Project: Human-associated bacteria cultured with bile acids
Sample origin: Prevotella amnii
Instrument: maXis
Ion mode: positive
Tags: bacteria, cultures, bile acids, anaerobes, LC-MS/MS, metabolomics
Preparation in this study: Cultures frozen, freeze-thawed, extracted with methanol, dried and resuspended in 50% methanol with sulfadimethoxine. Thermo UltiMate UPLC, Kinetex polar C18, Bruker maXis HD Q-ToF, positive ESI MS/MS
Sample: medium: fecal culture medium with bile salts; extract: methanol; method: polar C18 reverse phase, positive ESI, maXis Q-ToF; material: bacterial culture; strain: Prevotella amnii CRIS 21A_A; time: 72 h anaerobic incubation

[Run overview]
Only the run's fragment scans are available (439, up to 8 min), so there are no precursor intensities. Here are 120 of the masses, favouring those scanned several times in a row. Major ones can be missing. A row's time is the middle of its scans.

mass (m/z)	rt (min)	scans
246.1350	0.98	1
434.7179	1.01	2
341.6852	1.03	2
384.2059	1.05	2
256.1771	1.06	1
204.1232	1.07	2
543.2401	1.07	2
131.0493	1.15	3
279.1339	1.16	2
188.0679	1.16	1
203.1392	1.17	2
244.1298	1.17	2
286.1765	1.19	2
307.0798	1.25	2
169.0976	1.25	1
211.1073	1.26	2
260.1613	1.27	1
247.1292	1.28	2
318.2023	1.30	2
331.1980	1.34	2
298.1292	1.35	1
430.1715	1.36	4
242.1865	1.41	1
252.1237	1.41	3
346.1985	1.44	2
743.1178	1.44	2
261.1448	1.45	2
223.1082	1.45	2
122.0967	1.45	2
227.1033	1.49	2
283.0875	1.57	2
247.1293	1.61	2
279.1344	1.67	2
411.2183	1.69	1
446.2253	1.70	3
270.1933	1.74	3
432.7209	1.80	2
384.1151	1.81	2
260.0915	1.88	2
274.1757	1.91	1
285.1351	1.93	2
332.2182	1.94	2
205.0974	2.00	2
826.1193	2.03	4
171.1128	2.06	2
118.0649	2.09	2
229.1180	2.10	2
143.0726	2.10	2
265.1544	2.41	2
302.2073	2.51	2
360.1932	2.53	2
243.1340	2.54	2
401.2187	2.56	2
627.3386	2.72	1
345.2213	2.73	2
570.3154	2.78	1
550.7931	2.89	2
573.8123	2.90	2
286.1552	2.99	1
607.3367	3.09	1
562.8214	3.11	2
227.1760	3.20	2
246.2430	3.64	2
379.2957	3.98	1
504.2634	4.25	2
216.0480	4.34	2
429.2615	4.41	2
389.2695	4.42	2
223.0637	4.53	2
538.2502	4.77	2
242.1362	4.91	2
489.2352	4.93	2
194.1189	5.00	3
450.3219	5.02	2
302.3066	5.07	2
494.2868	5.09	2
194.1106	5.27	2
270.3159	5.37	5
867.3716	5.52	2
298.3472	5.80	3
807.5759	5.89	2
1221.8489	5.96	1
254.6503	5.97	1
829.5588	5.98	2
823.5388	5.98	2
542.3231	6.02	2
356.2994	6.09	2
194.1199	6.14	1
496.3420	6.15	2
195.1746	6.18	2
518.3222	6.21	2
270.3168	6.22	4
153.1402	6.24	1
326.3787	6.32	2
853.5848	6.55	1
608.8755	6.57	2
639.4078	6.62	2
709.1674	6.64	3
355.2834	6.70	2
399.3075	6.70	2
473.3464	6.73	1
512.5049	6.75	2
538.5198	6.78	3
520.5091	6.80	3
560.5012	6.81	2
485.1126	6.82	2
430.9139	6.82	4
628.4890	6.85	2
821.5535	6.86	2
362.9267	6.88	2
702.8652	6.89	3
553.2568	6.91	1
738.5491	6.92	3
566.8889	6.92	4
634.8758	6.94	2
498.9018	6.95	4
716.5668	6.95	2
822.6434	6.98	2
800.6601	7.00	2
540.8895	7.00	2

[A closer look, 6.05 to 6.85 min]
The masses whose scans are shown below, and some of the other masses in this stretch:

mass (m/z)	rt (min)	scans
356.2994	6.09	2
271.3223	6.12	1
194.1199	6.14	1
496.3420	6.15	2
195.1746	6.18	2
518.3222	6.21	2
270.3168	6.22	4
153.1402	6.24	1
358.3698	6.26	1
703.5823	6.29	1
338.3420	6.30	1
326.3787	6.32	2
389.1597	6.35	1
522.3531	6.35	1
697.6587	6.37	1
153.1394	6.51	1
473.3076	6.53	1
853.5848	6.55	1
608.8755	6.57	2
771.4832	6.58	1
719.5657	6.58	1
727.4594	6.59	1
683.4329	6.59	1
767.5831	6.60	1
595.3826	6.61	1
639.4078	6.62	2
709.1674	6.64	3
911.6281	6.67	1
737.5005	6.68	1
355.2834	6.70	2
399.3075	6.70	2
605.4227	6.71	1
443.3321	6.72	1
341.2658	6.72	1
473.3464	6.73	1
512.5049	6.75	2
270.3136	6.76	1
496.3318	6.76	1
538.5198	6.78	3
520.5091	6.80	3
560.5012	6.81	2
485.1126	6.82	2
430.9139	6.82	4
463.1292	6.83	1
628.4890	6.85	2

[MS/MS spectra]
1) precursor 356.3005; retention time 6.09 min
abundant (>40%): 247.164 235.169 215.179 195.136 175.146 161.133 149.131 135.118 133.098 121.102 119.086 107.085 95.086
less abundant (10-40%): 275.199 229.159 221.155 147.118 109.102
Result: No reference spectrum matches. No confident formula. Low-mass fragments fit 147.118 C11H15+, 135.118 C10H15+, 119.086 C9H11+, 109.102 C8H13+, 95.086 C7H11+.

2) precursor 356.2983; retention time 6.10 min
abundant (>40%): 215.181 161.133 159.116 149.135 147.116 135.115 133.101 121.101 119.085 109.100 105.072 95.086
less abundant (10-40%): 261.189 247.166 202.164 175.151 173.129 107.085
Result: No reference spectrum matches. No confident formula. Low-mass fragments fit 133.101 C10H13+, 121.101 C9H13+, 119.085 C9H11+, 107.085 C8H11+, 95.086 C7H11+.

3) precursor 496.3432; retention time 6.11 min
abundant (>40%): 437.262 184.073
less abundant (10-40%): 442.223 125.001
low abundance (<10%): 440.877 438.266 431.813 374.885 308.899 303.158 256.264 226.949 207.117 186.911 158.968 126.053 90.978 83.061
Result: The ion is C24H51NO7P+. (p = 0.96). Likely class: Glycerophospholipids. A better scan would help confirm this.
Fragment ions: 125.001 C2H6O4P+ | 207.117 C16H15+ | 256.264 C16H34NO+ | 303.158 C11H28O7P+ (C13H23N lost)

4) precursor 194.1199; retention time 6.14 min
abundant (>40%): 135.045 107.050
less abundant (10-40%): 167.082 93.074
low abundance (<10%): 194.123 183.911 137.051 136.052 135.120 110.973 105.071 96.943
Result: Tentative composition C11H16NO2+. (p = 0.79).
Fragment ions: 105.071 C8H9+ (C3H7NO2 lost) | 107.050 C7H7O+ (C4H9NO lost) | 135.045 C8H7O2+ (C3H9N lost)

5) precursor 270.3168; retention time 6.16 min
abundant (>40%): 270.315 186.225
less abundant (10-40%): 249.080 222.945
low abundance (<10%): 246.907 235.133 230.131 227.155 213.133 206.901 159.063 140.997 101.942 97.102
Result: The ion is C18H40N+. A better scan would help confirm this.

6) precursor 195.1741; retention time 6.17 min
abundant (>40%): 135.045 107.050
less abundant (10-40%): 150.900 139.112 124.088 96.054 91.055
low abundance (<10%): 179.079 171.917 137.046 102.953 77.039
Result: C13H23O+; most likely C13H22O as [M+H]+. No structure assigned.

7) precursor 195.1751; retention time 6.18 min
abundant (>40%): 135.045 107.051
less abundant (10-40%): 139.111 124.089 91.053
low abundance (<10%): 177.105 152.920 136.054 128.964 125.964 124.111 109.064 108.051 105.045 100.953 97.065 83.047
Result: The ion is C13H23O+. A better scan would help confirm this.

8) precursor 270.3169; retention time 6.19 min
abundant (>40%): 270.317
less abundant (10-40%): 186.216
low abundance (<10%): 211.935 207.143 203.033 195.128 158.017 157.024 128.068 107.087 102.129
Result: The ion is C18H40N+. A better scan would help confirm this.

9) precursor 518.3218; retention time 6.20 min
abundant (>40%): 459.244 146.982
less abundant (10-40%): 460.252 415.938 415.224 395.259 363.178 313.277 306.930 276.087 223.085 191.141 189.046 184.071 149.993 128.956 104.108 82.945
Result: Tentative composition C24H50NNaO7P+.

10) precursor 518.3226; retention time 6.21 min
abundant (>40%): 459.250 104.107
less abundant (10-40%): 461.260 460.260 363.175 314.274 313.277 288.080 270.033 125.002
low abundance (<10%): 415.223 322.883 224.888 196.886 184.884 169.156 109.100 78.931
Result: Likely the lipid LPC 16:0 (C24H50NO7P, [M+Na]+). (p = 0.89).
Fragment ions: 104.107 C5H14NO+ | 109.100 C8H13+ | 313.277 C22H35N+• | 415.223 C19H37NaO6P+ (C5H13NO lost) | 459.250 C21H41NaO7P+ (C3H9N lost)

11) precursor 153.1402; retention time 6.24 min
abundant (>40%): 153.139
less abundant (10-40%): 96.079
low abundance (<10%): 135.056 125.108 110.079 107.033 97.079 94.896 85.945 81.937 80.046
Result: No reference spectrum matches. No confident formula. Neutral losses: C2H4 to 125.108. Low-mass fragments fit 125.108 C7H13N2+.

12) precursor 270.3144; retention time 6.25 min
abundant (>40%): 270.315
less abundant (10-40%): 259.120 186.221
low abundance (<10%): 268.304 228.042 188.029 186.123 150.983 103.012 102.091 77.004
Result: The ion is C18H40N+. A better scan would help confirm this.

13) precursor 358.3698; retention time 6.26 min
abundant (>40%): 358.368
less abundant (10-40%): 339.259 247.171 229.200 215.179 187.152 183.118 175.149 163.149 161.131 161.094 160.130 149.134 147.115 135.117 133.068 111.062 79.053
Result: Tentative composition C22H48NO2+. A better scan would help confirm this. Some main peaks are unassigned, so the spectrum may be mixed.

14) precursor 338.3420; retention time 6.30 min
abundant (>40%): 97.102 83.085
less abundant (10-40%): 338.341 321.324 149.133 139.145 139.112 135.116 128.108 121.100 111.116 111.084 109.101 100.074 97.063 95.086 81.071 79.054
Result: C22H44NO+; most likely C22H43NO as [M+H]+. No structure assigned. (p = 0.89). Likely class: Fatty Acyls.
Fragment ions: 79.054 C6H7+ | 81.071 C6H9+ | 83.085 C6H11+ | 95.086 C7H11+ | 97.102 C7H13+ | 109.101 C8H13+ | 111.116 C8H15+ | 128.108 C7H14NO+ | 139.112 C9H15O+ (C13H29N lost) | 149.133 C11H17+ | 338.341 C22H44NO+ precursor

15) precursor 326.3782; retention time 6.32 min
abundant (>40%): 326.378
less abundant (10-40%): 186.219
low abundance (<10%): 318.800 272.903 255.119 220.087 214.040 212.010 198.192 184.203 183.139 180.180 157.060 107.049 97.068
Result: Tentative composition C22H48N+.

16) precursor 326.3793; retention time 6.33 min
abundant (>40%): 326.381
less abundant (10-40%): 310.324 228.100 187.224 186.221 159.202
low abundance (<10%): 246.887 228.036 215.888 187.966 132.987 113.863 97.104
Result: Tentative composition C22H48N+. A better scan would help confirm this.

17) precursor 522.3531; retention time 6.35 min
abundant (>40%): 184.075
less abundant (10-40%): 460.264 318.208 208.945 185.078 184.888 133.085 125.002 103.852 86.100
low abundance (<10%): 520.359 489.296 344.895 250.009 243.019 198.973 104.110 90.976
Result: Tentative composition C26H53NO7P+. (p = 0.80). Likely class: Glycerophospholipids.
Fragment ions: 184.075 C5H15NO4P+

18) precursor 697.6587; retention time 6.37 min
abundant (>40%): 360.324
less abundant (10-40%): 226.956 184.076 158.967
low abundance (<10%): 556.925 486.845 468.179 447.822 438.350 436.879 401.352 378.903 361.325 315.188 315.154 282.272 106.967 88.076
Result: Elutes with scan 14, and the two masses fit one molecule, C22H43NO, as [M+H]+ there and [2M+Na]+ here. The ion is then C44H86N2NaO2+.
Fragment ions: 88.076 C4H10NO+ | 360.324 C22H43NNaO+ | 401.352 C24H46N2NaO+

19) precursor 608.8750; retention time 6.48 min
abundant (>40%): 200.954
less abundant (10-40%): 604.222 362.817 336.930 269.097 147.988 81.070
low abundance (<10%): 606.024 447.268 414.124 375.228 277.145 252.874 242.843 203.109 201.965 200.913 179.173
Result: Likely inorganic or metal-containing ion. A better scan would help confirm this. (p = 0.78)

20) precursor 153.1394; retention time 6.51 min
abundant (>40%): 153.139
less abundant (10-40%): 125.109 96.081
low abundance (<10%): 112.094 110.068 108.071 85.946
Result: The ion is C9H17N2+. (p = 0.97). Likely class: Azepanes. A better scan would help confirm this.
Fragment ions: 96.081 C6H10N+ (C3H7N lost) | 125.109 C7H13N2+ (C2H4 lost) | 153.139 C9H17N2+ precursor

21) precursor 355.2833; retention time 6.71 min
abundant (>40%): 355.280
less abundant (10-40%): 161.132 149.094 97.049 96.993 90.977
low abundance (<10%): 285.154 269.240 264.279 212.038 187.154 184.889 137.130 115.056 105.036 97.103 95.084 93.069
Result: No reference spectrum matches. No confident formula.

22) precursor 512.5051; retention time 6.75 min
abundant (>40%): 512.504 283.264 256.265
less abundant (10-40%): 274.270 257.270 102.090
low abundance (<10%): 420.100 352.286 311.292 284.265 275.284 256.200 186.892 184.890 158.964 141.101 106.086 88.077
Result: The ion is C32H66NO3+. A better scan would help confirm this. (p = 0.96).
Fragment ions: 106.086 C4H12NO2+ | 256.265 C16H34NO+ | 283.264 C18H35O2+ | 512.504 C32H66NO3+ precursor

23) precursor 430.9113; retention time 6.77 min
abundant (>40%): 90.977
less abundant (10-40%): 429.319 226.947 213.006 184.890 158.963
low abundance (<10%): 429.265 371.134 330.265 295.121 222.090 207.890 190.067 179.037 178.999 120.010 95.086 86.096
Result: Likely salt cluster ion. A better scan would help confirm this. (p = 0.76)

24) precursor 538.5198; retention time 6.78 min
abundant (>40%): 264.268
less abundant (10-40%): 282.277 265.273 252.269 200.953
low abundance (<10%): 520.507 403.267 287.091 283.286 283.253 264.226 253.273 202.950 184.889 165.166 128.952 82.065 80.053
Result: Lipid: Cer 18:1;O2/16:0 (C34H67NO3, [M+H]+). Double-bond positions are not determined.
Fragment ions: 82.065 C5H8N+ | 252.269 C17H34N+ | 264.268 C18H34N+

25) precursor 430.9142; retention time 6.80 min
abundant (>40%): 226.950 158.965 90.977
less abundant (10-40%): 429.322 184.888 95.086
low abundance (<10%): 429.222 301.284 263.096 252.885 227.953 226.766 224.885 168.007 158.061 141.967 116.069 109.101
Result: Likely salt cluster ion. (p = 0.80)

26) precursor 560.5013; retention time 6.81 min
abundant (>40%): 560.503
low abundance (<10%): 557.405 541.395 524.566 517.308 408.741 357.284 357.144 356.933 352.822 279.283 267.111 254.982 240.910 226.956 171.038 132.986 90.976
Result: Appears at about the same time as scan 24, and the two masses fit one molecule, C34H67NO3, as [M+H]+ there and [M+Na]+ here. The ion is then C34H67NNaO3+.

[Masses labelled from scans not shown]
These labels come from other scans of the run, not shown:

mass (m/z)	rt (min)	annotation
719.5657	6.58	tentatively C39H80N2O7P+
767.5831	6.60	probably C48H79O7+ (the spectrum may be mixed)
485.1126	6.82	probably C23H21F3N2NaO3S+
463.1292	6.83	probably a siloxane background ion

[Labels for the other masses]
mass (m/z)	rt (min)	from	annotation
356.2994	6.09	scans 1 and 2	unlabelled
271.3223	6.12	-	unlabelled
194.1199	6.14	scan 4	tentatively C11H16NO2+
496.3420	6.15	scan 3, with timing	probably [M+H]+ of the molecule that gives 518.3222 (likely LPC 16:0)
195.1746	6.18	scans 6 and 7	probably C13H22O [M+H]+
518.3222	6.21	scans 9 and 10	likely LPC 16:0, C24H50NO7P [M+Na]+
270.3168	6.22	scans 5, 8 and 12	probably C18H40N+
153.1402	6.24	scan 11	unlabelled
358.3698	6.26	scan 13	tentatively C22H48NO2+ (the spectrum may be mixed)
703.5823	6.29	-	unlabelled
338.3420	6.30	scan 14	probably C22H43NO [M+H]+
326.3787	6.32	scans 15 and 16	tentatively C22H48N+
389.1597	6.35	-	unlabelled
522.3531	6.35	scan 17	tentatively C26H53NO7P+
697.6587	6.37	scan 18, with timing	probably [2M+Na]+ of the molecule that gives 338.3420 (C22H43NO)
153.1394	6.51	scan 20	probably C9H17N2+
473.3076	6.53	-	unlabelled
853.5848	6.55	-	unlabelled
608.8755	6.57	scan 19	probably an inorganic or metal-containing ion
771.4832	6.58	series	likely an ethoxylated polymer, one of a series with steps of C2H4O
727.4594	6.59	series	likely an ethoxylated polymer, one of a series with steps of C2H4O
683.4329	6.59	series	likely an ethoxylated polymer, one of a series with steps of C2H4O
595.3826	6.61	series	likely an ethoxylated polymer, one of a series with steps of C2H4O
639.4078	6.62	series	likely an ethoxylated polymer, one of a series with steps of C2H4O
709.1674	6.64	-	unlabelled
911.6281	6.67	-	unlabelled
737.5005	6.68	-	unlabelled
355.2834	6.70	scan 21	unlabelled
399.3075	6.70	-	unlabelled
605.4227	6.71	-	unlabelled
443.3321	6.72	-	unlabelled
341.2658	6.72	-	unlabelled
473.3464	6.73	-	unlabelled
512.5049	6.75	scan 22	probably C32H66NO3+
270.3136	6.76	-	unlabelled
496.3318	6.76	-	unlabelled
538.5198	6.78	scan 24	Cer 18:1;O2/16:0, C34H67NO3 [M+H]+
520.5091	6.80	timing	probably [M+H-H2O]+ of the molecule that gives 538.5198 (Cer 18:1;O2/16:0)
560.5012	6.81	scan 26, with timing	probably [M+Na]+ of the molecule that gives 538.5198 (Cer 18:1;O2/16:0)
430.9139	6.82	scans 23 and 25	probably a salt cluster ion
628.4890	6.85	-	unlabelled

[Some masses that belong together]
- At 6.21 min, 2 masses probably come from one molecule, likely LPC 16:0 (C24H50NO7P): 518.3222 [M+Na]+ and 496.3420 [M+H]+.
- At 6.30 min, 2 masses probably come from one molecule, C22H43NO: 338.3420 [M+H]+ and 697.6587 [2M+Na]+.
- At 6.78 min, 3 masses probably come from one molecule, Cer 18:1;O2/16:0 (C34H67NO3): 538.5198 [M+H]+, 560.5012 [M+Na]+ and 520.5091 [M+H-H2O]+.